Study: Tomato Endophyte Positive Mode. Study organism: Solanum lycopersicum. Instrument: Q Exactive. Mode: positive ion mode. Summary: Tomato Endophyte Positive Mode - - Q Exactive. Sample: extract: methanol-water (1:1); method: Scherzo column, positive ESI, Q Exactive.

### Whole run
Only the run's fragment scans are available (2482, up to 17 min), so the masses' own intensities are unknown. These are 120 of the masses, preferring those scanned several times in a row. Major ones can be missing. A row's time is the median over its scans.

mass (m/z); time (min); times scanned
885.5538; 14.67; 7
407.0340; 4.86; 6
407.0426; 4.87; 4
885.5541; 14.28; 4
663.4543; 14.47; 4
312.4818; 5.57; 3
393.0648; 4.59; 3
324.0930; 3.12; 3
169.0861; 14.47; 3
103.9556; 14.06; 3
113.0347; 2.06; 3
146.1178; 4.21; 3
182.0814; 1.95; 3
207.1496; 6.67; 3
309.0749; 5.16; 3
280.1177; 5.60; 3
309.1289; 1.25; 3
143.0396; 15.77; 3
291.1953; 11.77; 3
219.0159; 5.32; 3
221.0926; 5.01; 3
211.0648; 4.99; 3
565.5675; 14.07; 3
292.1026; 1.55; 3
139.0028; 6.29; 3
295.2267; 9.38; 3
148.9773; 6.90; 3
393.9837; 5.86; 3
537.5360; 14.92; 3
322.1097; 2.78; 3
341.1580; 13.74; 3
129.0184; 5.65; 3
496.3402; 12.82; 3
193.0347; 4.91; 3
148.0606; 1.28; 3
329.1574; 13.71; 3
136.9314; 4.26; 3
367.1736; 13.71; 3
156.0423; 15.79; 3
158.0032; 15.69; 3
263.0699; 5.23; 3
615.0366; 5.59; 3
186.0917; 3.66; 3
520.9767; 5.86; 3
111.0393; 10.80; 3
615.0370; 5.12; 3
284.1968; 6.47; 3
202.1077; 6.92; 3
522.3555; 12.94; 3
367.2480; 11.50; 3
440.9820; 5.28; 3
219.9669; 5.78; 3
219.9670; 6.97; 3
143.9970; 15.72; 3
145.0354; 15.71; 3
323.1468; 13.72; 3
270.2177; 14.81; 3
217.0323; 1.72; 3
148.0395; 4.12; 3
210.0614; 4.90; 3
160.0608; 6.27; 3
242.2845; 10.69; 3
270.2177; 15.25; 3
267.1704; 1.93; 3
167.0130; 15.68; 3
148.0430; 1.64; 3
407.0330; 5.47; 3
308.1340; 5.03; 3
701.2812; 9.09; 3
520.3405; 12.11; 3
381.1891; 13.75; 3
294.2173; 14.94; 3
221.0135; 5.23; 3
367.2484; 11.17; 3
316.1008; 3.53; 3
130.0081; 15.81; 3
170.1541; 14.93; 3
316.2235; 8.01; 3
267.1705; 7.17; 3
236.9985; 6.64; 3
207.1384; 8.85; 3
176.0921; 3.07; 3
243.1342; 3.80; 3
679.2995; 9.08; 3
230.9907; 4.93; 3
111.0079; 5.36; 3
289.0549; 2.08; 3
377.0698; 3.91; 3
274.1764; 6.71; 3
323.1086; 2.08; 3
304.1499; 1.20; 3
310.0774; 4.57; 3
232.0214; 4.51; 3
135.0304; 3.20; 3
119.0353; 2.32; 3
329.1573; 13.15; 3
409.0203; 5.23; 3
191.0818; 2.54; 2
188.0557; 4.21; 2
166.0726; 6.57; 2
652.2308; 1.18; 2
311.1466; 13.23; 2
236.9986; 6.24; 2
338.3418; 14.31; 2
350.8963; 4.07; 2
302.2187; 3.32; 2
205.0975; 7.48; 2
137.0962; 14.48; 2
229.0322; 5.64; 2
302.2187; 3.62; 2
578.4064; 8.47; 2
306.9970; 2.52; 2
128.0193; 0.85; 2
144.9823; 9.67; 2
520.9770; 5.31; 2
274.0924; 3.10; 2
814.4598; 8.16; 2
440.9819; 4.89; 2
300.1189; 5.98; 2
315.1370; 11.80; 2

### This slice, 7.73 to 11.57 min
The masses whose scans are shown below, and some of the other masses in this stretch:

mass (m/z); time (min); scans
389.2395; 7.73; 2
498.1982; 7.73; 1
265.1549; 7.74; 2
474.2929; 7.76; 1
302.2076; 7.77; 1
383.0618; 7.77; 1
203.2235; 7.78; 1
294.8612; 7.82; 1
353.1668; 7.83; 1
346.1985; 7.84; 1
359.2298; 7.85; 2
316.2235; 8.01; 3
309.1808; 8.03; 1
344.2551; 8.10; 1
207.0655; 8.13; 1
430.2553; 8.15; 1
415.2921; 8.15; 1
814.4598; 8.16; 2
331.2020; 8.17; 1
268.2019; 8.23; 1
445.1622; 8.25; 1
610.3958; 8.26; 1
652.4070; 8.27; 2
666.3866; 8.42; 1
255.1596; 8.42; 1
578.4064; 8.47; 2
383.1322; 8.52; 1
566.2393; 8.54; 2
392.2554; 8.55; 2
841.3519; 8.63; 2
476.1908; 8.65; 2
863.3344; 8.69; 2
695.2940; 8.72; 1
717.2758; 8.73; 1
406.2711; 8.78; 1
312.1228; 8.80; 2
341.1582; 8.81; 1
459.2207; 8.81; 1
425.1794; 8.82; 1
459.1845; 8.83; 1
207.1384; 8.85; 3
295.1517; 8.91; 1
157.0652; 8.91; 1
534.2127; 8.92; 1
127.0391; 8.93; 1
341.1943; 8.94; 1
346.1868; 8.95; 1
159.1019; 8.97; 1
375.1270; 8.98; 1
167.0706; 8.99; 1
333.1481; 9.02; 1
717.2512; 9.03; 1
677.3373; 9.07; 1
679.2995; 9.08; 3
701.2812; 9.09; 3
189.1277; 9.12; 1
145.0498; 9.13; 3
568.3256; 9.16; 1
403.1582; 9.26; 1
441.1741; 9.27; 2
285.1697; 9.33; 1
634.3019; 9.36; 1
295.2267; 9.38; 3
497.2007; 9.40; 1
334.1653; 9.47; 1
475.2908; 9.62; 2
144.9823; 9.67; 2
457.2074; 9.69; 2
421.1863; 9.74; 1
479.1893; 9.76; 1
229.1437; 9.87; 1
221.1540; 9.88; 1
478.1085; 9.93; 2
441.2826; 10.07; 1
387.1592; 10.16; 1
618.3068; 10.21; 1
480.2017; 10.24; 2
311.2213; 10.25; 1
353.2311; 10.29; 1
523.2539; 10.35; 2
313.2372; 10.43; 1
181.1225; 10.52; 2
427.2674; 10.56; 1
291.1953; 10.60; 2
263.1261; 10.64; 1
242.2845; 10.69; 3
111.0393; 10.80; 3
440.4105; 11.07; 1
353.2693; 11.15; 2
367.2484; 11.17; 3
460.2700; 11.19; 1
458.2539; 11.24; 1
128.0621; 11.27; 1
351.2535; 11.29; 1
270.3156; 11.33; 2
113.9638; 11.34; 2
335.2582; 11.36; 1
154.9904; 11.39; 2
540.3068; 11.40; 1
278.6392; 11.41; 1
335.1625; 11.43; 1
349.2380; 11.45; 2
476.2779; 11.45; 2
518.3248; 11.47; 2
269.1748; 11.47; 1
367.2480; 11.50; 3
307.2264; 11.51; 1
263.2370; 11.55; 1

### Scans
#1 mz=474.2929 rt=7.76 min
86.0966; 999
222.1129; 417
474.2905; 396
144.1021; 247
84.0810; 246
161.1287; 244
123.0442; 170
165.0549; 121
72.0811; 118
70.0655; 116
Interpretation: Likely formula C21H39N5O7 ([M+H]+, ion C21H40N5O7+).
Peak formulas, by exact mass: 474.2905: C21H40N5O7+ precursor; 222.1129: C12H16NO3+; 165.0549: C9H9O3+; 161.1287: C7H17N2O2+; 144.1021: C7H14NO2+; 123.0442: C7H7O2+; 86.0966: C5H12N+; 84.0810: C5H10N+; 72.0811: C4H10N+; 70.0655: C4H8N+

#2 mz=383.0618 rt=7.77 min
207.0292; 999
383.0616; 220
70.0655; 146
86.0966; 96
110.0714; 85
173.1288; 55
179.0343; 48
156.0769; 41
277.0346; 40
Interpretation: Losses from the precursor: C6H8O6 to 207.0292. By mass alone: 173.1288 C8H17N2O2+, 110.0714 C5H8N3+, 86.0966 C5H12N+, 70.0655 C4H8N+. No confident formula. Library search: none.

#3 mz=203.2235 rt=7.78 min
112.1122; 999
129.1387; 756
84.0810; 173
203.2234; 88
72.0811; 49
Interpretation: Spermine, NCCCNCCCCNCCCN; C10H26N4, [M+H]+. No standard was run. Much of the strong signal is not assigned to this ion.

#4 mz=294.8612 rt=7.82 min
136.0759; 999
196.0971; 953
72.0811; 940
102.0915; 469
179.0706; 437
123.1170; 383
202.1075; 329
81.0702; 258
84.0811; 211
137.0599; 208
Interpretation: By mass alone: 84.0811 C5H10N+, 81.0702 C6H9+, 72.0811 C4H10N+. Possible markers: 84.0811 (lysine or pipecolate immonium). No confident formula. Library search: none.

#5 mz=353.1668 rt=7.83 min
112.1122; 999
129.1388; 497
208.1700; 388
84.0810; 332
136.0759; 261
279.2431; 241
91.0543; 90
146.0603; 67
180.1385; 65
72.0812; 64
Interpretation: By mass alone: 136.0759 C8H10NO+, 129.1388 C7H17N2+, 112.1122 C7H14N+, 91.0543 C7H7+, 84.0810 C5H10N+, 72.0812 C4H10N+. Possible markers: 136.0759 (tyrosine immonium), 84.0810 (lysine or pipecolate immonium). No confident formula. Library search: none.

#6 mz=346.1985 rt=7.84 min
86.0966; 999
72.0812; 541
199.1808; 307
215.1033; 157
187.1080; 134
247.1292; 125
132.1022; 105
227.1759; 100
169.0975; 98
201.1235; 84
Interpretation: [M+H]+ of C15H27N3O6; a weak lead is Val-Asp-Ile, CCC(C)C(NC(=O)C(CC(=O)O)NC(=O)C(N)C(C)C)C(=O)O or something close to it.
Ranked candidates for C15H27N3O6 [M+H]+: 0.14 Val-Asp-Ile, CCC(C)C(NC(=O)C(CC(=O)O)NC(=O)C(N)C(C)C)C(=O)O; 0.06 Val-Asp-Leu, CC(C)CC(NC(=O)C(CC(=O)O)NC(=O)C(N)C(C)C)C(=O)O; 0.80 something else
Peak formulas, by exact mass: 247.1292: C10H19N2O5+ (loss of C5H9NO); 227.1759: C12H23N2O2+; 215.1033: C9H15N2O4+; 201.1235: C9H17N2O3+; 199.1808: C11H23N2O+; 187.1080: C8H15N2O3+; 169.0975: C8H13N2O2+; 132.1022: C6H14NO2+; 86.0966: C5H12N+; 72.0812: C4H10N+

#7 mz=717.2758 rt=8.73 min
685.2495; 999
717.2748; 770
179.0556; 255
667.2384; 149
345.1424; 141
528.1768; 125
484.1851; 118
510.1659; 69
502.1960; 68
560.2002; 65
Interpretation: Likely formula C35H42N4O11 ([M+Na]+, ion C35H42N4NaO11+). Another ion of the same compound would help confirm this.
Peak formulas, by exact mass: 717.2748: C35H42N4NaO11+ precursor; 685.2495: C34H38N4NaO10+ (loss of CH4O); 560.2002: C28H31N3NaO8+; 179.0556: C6H11O6+

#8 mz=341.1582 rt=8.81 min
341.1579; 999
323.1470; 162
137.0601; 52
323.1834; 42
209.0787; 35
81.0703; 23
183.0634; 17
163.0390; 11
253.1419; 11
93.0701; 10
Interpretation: Ion formula probably C15H26NaO7+. A better scan would help confirm this.
Peak formulas, by exact mass: 341.1579: C15H26NaO7+ precursor; 323.1470: C15H24NaO6+ (loss of H2O); 253.1419: C12H22NaO4+ (loss of C3H4O3); 209.0787: C9H14NaO4+; 183.0634: C7H12NaO4+; 163.0390: C9H7O3+; 137.0601: C8H9O2+; 93.0701: C7H9+; 81.0703: C6H9+

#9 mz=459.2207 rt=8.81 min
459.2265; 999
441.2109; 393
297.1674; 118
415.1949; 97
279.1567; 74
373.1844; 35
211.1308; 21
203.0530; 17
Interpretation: Losses from the precursor: H2O to 441.2109, C6H10O5 to 297.1674, C6H12O6 to 279.1567. Candidate ion formulas, none certain: C20H36NaO10+, score 0.60. Top candidate: [M+Na]+ of C20H36O10. Assuming C20H36NaO10+: peaks explained: 441.2109 C20H34NaO9+, 297.1674 C14H26NaO5+, 279.1567 C14H24NaO4+, 211.1308 C10H20NaO3+, 203.0530 C6H12NaO6+. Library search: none.

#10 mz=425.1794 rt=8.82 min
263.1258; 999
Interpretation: Likely formula C19H30O9 ([M+Na]+, ion C19H30NaO9+).
Peak formulas, by exact mass: 263.1258: C13H20NaO4+

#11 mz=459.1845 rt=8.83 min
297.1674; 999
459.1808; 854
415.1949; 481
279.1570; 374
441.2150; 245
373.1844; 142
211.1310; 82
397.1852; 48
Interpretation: Losses from the precursor: CO2 to 415.1949, C3H2O3 to 373.1844. Candidate ion formulas, none certain: C19H32NaO11+, score 0.40. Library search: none.

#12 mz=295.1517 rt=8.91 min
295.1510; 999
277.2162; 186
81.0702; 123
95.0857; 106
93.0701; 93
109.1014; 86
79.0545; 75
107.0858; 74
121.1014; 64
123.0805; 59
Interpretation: By mass alone: 121.1014 C9H13+, 109.1014 C8H13+, 107.0858 C8H11+, 95.0857 C7H11+, 93.0701 C7H9+, 81.0702 C6H9+, 79.0545 C6H7+. No confident formula. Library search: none.

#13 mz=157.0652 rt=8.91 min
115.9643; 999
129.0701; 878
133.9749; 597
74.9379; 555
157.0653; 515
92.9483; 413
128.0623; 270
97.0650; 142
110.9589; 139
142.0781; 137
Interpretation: Composition C11H9O+; not identified further. Much of the strong signal is not assigned to this ion.

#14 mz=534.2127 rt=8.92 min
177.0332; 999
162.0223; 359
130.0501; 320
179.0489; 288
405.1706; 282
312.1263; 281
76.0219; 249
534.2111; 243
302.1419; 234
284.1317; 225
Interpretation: Losses from the precursor: C5H7NO3 to 405.1706. By mass alone: 130.0501 C5H8NO3+. Candidate ion formulas, none certain: C22H36N3O10S+, score 0.16. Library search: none.

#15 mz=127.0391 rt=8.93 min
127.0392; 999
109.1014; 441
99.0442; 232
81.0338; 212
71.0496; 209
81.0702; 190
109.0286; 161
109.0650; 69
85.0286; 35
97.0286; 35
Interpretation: Ion formula probably C6H7O3+. May be an in-source fragment.
Peak formulas, by exact mass: 127.0392: C6H7O3+ precursor; 109.0286: C6H5O2+ (loss of H2O); 99.0442: C5H7O2+ (loss of CO); 97.0286: C5H5O2+ (loss of CH2O); 85.0286: C4H5O2+ (loss of C2H2O); 81.0338: C5H5O+ (loss of CH2O2); 71.0496: C4H7O+ (loss of C2O2)

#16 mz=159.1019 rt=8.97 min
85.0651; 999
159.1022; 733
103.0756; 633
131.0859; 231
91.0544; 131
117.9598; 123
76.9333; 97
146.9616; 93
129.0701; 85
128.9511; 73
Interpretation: Likely formula C8H14O3 ([M+H]+, ion C8H15O3+).
Ranked candidates for C8H14O3 [M+H]+: 0.41 oxolan-2-ylmethyl propanoate, CCC(=O)OCC1CCCO1; 0.04 3-oxopropyl 3-methylbutanoate, CC(C)CC(=O)OCCC=O; 0.55 something else
Peak formulas, by exact mass: 159.1022: C8H15O3+ precursor; 103.0756: C5H11O2+ (loss of C3H4O); 91.0544: C7H7+; 85.0651: C5H9O+ (loss of C3H6O2)

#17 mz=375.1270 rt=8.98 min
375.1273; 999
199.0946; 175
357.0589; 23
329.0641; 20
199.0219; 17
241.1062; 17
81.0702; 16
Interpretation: Likely formula C14H24O10 ([M+Na]+, ion C14H24NaO10+).
Peak formulas, by exact mass: 375.1273: C14H24NaO10+ precursor; 241.1062: C10H18NaO5+; 199.0946: C8H16NaO4+; 199.0219: C6H8NaO6+; 81.0702: C6H9+

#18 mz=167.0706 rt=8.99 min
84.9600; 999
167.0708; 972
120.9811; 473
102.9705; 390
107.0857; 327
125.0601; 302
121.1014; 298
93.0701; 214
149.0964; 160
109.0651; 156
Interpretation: Likely formula C9H10O3 ([M+H]+, ion C9H11O3+).

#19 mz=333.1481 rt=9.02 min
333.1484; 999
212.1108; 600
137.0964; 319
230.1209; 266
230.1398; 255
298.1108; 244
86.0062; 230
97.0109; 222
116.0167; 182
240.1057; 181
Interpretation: Likely formula C14H24N2O5S ([M+H]+, ion C14H25N2O5S+).
Ranked candidates for C14H24N2O5S [M+H]+: 0.17 O=C(O)CCCCCCCC1NC(C(=O)NCC(=O)O)CS1 (in silico); 0.83 something else
Peak formulas, by exact mass: 333.1484: C14H25N2O5S+ precursor; 298.1108: C14H20NO4S+ (loss of H2O + NH3); 240.1057: C12H18NO2S+ (loss of C2H7NO3); 230.1398: C11H20NO4+; 230.1209: C11H20NO2S+; 212.1108: C11H18NOS+; 137.0964: C9H13O+; 116.0167: C4H6NOS+; 97.0109: C5H5S+; 86.0062: C3H4NS+

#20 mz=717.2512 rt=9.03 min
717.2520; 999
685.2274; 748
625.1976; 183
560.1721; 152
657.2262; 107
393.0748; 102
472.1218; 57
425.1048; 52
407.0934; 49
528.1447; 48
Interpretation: Losses from the precursor: CH4O to 685.2274. No confident formula. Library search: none.

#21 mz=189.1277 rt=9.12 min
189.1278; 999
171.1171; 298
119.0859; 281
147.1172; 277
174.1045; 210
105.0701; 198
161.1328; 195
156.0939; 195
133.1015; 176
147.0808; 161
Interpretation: Losses from the precursor: H2O to 171.1171, CO to 161.1328, C2H2O to 147.1172, C3H6 to 147.0808. By mass alone: 171.1171 C13H15+, 161.1328 C12H17+, 147.1172 C11H15+, 133.1015 C10H13+, 119.0859 C9H11+, 105.0701 C8H9+. No confident formula. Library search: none.

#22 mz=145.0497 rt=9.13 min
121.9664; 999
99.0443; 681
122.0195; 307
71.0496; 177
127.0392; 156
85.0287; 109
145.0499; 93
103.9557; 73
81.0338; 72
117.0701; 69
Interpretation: Composition C6H9O4+; not identified further. Much of the strong signal is not assigned to this ion.

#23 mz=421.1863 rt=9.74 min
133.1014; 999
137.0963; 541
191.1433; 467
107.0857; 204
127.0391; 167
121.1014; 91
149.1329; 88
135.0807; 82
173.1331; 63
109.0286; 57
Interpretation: Composition C22H29O8+; not identified further.
Peak formulas, by exact mass: 191.1433: C13H19O+; 173.1331: C13H17+; 149.1329: C11H17+; 137.0963: C9H13O+; 135.0807: C9H11O+; 133.1014: C10H13+; 127.0391: C6H7O3+; 121.1014: C9H13+; 109.0286: C6H5O2+; 107.0857: C8H11+

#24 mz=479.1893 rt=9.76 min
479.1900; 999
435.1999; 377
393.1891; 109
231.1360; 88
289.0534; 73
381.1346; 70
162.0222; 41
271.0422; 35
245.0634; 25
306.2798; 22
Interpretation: Likely formula C22H32O10 ([M+Na]+, ion C22H32NaO10+).
Peak formulas, by exact mass: 479.1900: C22H32NaO10+ precursor; 435.1999: C21H32NaO8+ (loss of CO2); 393.1891: C19H30NaO7+ (loss of C3H2O3); 289.0534: C9H14NaO9+; 271.0422: C9H12NaO8+; 245.0634: C8H14NaO7+; 231.1360: C13H20NaO2+

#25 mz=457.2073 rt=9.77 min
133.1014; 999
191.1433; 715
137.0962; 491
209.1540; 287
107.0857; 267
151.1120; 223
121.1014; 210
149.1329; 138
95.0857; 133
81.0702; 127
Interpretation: Appears at about the same time as scan 24, and the two masses fit one molecule, C22H32O10, as [M+Na]+ there and [M+H]+ here. That would make the ion C22H33O10+.
Ranked candidates for C22H32O10 [M+H]+: 0.19 CC1=CC(=O)CC(C)(C)C1C=CC(C)OC1OC(COC(=O)CC(=O)O)C(O)C(O)C1O (in silico); 0.81 something else
Peak formulas, by exact mass: 209.1540: C13H21O2+; 191.1433: C13H19O+; 151.1120: C10H15O+; 149.1329: C11H17+; 137.0962: C9H13O+; 133.1014: C10H13+; 121.1014: C9H13+; 107.0857: C8H11+; 95.0857: C7H11+; 81.0702: C6H9+

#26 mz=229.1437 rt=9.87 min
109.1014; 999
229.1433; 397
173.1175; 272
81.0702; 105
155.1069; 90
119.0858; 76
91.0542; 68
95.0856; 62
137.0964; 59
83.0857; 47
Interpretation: Likely formula C12H20O4 ([M+H]+, ion C12H21O4+).
Peak formulas, by exact mass: 229.1433: C12H21O4+ precursor; 173.1175: C9H17O3+ (loss of C3H4O); 155.1069: C9H15O2+ (loss of C3H6O2); 137.0964: C9H13O+ (loss of C3H8O3); 119.0858: C9H11+; 109.1014: C8H13+; 95.0856: C7H11+; 91.0542: C7H7+; 83.0857: C6H11+; 81.0702: C6H9+

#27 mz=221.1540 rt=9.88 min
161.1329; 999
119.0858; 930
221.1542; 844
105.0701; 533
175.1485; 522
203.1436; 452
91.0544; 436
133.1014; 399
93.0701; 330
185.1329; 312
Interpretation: Composition C14H21O2+; not identified further.
Peak formulas, by exact mass: 221.1542: C14H21O2+ precursor; 203.1436: C14H19O+ (loss of H2O); 185.1329: C14H17+ (loss of 2 H2O); 175.1485: C13H19+ (loss of CH2O2); 161.1329: C12H17+ (loss of C2H4O2); 133.1014: C10H13+ (loss of C4H8O2); 119.0858: C9H11+; 105.0701: C8H9+; 93.0701: C7H9+; 91.0544: C7H7+

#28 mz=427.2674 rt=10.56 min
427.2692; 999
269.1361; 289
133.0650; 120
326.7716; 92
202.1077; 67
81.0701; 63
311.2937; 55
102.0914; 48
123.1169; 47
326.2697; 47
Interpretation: By mass alone: 123.1169 C9H15+, 81.0701 C6H9+. No confident formula. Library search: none.

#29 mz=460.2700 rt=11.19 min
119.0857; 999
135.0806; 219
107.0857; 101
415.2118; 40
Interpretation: Candidate ion formulas, none certain: C26H38NO6+, score 0.88. Assuming C26H38NO6+: peaks explained: 415.2118 C24H31O6+, 135.0806 C9H11O+, 119.0857 C9H11+, 107.0857 C8H11+. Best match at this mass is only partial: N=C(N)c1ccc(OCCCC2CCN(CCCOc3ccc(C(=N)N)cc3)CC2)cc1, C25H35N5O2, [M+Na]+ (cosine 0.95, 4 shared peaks).

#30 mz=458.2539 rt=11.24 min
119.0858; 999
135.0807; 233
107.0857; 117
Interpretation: Candidate ion formulas, none certain: C26H36NO6+, score 0.85. Assuming C26H36NO6+: peaks explained: 135.0807 C9H11O+, 119.0858 C9H11+, 107.0857 C8H11+. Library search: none.

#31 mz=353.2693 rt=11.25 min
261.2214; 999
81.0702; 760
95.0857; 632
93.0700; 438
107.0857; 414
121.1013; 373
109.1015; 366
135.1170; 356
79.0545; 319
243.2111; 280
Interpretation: A weak lead: MG 18:3, C21H36O4, [M+H]+.
Peak formulas, by exact mass: 261.2214: C18H29O+ (loss of C3H8O3); 243.2111: C18H27+; 135.1170: C10H15+; 121.1013: C9H13+; 109.1015: C8H13+; 107.0857: C8H11+; 95.0857: C7H11+; 93.0700: C7H9+; 81.0702: C6H9+; 79.0545: C6H7+

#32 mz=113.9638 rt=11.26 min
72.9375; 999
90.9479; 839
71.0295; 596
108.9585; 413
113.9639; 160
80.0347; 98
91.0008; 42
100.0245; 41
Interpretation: Likely iron adduct ion: FeC2H4NO+.

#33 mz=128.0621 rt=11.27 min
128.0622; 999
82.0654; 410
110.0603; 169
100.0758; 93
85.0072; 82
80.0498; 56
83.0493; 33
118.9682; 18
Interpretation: No confident formula. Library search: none.

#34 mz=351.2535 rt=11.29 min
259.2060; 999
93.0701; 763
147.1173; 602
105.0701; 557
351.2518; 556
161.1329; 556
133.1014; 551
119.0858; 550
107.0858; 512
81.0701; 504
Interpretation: A weak lead: MG 18:4, C21H34O4, [M+H]+.
Peak formulas, by exact mass: 351.2518: C21H35O4+ precursor; 259.2060: C18H27O+ (loss of C3H8O3); 161.1329: C12H17+; 147.1173: C11H15+; 133.1014: C10H13+; 119.0858: C9H11+; 107.0858: C8H11+; 105.0701: C8H9+; 93.0701: C7H9+; 81.0701: C6H9+

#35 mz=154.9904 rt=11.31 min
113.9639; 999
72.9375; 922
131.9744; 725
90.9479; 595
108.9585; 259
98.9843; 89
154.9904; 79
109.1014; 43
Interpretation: Likely inorganic or metal-containing ion.

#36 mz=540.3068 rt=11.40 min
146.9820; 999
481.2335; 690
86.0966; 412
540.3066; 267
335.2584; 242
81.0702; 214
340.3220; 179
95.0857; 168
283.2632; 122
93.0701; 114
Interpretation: A weak lead: LPC 18:3, C26H48NO7P, [M+Na]+.
Peak formulas, by exact mass: 540.3066: C26H48NNaO7P+ precursor; 481.2335: C23H39NaO7P+ (loss of C3H9N); 340.3220: C21H42NO2+; 335.2584: C21H35O3+; 283.2632: C18H35O2+; 146.9820: C2H5NaO4P+; 95.0857: C7H11+; 93.0701: C7H9+; 86.0966: C5H12N+; 81.0702: C6H9+

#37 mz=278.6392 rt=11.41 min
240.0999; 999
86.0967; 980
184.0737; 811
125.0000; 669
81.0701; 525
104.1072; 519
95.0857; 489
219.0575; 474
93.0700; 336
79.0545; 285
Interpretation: No confident formula. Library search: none.

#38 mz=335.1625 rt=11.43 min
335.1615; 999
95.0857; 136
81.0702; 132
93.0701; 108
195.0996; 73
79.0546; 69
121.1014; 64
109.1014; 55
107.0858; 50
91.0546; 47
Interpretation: By mass alone: 121.1014 C9H13+, 109.1014 C8H13+, 107.0858 C8H11+, 95.0857 C7H11+, 93.0701 C7H9+, 91.0546 C7H7+, 81.0702 C6H9+, 79.0546 C6H7+. Possible markers: 91.0546 (benzyl or tropylium). Candidate ion formulas, none certain: C20H24NaO3+, score 0.10. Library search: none.

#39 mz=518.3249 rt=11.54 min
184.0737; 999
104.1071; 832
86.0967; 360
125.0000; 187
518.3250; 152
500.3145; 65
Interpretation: Elutes with scan 36, and together they fit one molecule, C26H48NO7P, as [M+Na]+ there and [M+H]+ here. [M+H]+ of LPC 18:3, C26H48NO7P (rule-based lipid annotation).
Peak formulas, by exact mass: 518.3250: C26H49NO7P+ precursor; 500.3145: C26H47NO6P+ (loss of H2O); 184.0737: C5H15NO4P+; 125.0000: C2H6O4P+; 104.1071: C5H14NO+; 86.0967: C5H12N+

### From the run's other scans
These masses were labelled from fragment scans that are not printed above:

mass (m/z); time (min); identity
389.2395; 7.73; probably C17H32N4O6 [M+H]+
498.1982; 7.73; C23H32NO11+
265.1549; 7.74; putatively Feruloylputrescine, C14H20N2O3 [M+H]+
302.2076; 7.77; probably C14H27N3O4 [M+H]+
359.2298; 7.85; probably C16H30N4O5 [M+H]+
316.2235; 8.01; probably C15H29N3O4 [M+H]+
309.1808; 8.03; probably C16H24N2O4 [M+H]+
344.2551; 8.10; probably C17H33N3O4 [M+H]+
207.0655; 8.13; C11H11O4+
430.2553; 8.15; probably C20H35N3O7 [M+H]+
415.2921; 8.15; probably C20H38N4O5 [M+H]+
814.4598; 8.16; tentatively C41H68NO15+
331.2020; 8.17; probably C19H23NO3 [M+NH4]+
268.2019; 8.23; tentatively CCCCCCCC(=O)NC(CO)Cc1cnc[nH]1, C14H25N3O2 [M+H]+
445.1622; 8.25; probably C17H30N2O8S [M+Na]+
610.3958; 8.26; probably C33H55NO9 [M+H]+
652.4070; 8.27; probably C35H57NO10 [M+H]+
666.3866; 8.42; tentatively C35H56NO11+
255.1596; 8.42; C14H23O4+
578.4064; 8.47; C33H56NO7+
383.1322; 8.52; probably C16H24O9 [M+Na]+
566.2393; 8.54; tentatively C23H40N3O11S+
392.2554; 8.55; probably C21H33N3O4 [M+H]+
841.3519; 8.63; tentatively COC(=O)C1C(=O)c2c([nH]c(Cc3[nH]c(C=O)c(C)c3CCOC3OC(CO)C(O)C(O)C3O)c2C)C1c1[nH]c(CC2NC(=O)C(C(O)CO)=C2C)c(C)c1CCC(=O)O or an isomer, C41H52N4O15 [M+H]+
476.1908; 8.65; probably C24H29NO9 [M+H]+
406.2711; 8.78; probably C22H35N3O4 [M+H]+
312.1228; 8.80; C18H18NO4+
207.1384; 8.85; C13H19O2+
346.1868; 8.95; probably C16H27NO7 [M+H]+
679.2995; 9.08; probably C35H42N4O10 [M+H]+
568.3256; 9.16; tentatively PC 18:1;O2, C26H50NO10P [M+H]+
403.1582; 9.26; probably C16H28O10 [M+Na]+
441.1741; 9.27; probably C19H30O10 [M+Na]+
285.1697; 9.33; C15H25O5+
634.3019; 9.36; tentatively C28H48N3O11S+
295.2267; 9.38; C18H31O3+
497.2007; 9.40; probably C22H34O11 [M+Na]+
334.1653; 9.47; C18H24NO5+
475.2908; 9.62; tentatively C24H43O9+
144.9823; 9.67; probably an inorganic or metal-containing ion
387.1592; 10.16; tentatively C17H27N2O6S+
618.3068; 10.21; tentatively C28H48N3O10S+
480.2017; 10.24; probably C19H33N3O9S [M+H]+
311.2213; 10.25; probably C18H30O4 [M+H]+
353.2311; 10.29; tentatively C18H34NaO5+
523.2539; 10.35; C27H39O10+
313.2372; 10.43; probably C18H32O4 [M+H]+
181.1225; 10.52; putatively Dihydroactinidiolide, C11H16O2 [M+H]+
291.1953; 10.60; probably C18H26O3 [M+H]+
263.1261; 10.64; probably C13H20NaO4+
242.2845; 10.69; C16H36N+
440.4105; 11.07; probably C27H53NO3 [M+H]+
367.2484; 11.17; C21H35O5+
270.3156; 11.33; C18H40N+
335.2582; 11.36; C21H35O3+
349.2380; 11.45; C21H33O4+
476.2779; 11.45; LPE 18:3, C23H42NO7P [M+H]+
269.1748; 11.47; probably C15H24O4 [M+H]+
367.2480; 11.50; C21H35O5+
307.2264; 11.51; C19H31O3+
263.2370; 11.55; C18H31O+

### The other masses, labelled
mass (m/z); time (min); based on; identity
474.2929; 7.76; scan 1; probably C21H39N5O7 [M+H]+
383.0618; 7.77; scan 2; unknown
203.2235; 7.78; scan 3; likely Spermine, C10H26N4 [M+H]+ (the spectrum may be mixed)
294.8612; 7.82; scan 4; unknown
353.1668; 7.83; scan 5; unknown
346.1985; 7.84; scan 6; tentatively Val-Asp-Ile or an isomer, C15H27N3O6 [M+H]+
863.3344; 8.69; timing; probably [M+Na]+ of the molecule that gives 841.3519 (C41H52N4O15)
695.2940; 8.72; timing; probably [M+H]+ of the molecule that gives 717.2758 (C35H42N4O11)
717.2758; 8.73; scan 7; probably C35H42N4O11 [M+Na]+
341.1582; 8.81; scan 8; tentatively C15H26NaO7+
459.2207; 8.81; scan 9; unknown
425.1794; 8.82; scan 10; probably C19H30O9 [M+Na]+
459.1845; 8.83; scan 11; unknown
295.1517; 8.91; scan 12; unknown
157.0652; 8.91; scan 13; probably C11H9O+ (the spectrum may be mixed)
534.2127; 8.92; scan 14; unknown
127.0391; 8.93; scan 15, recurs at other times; tentatively C6H7O3+ (perhaps background, or a peak's tail)
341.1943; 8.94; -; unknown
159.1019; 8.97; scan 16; probably C8H14O3 [M+H]+
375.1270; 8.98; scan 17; probably C14H24O10 [M+Na]+
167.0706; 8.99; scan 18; probably C9H10O3 [M+H]+
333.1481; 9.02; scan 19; probably C14H24N2O5S [M+H]+
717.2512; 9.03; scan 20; unknown
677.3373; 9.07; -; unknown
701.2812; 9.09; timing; probably [M+Na]+ of the molecule that gives 679.2995 (C35H42N4O10)
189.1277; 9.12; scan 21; unknown
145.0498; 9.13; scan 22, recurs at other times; probably C6H9O4+ (the spectrum may be mixed) (perhaps background, or a peak's tail)
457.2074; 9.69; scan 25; probably C22H32O10 [M+H]+
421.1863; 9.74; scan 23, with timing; probably [M+H-2H2O]+ of the molecule that gives 457.2074 (C22H32O10)
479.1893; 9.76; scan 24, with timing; probably [M+Na]+ of the molecule that gives 457.2074 (C22H32O10)
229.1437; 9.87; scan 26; probably C12H20O4 [M+H]+
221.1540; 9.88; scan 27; C14H21O2+
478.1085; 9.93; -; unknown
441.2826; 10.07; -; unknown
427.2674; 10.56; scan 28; unknown
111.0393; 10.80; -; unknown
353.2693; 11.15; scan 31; tentatively MG 18:3, C21H36O4 [M+H]+
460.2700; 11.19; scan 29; unknown
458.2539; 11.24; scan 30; unknown
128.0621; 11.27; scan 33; unknown
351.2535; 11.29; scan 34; tentatively MG 18:4, C21H34O4 [M+H]+
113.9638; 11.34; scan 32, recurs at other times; probably an iron adduct ion (perhaps background, or a peak's tail)
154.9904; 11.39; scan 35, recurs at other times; probably an inorganic or metal-containing ion (perhaps background, or a peak's tail)
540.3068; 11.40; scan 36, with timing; probably [M+Na]+ of the molecule that gives 518.3248 (LPC 18:3)
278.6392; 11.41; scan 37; unknown
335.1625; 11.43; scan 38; unknown
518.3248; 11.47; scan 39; LPC 18:3, C26H48NO7P [M+H]+

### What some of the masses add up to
- At 8.63 min, 2 masses probably come from one molecule, tentatively COC(=O)C1C(=O)c2c([nH]c(Cc3[nH]c(C=O)c(C)c3CCOC3OC(CO)C(O)C(O)C3O)c2C)C1c1[nH]c(CC2NC(=O)C(C(O)CO)=C2C)c(C)c1CCC(=O)O or an isomer (C41H52N4O15): 841.3519 [M+H]+ and 863.3344 [M+Na]+.
- At 8.73 min, 2 masses probably come from one molecule, C35H42N4O11: 717.2758 [M+Na]+ and 695.2940 [M+H]+.
- At 9.08 min, 2 masses probably come from one molecule, C35H42N4O10: 679.2995 [M+H]+ and 701.2812 [M+Na]+.
- At 9.69 min, 3 masses probably come from one molecule, C22H32O10: 457.2074 [M+H]+, 479.1893 [M+Na]+ and 421.1863 [M+H-2H2O]+.
- At 11.47 min, 2 masses probably come from one molecule, LPC 18:3 (C26H48NO7P): 518.3248 [M+H]+ and 540.3068 [M+Na]+.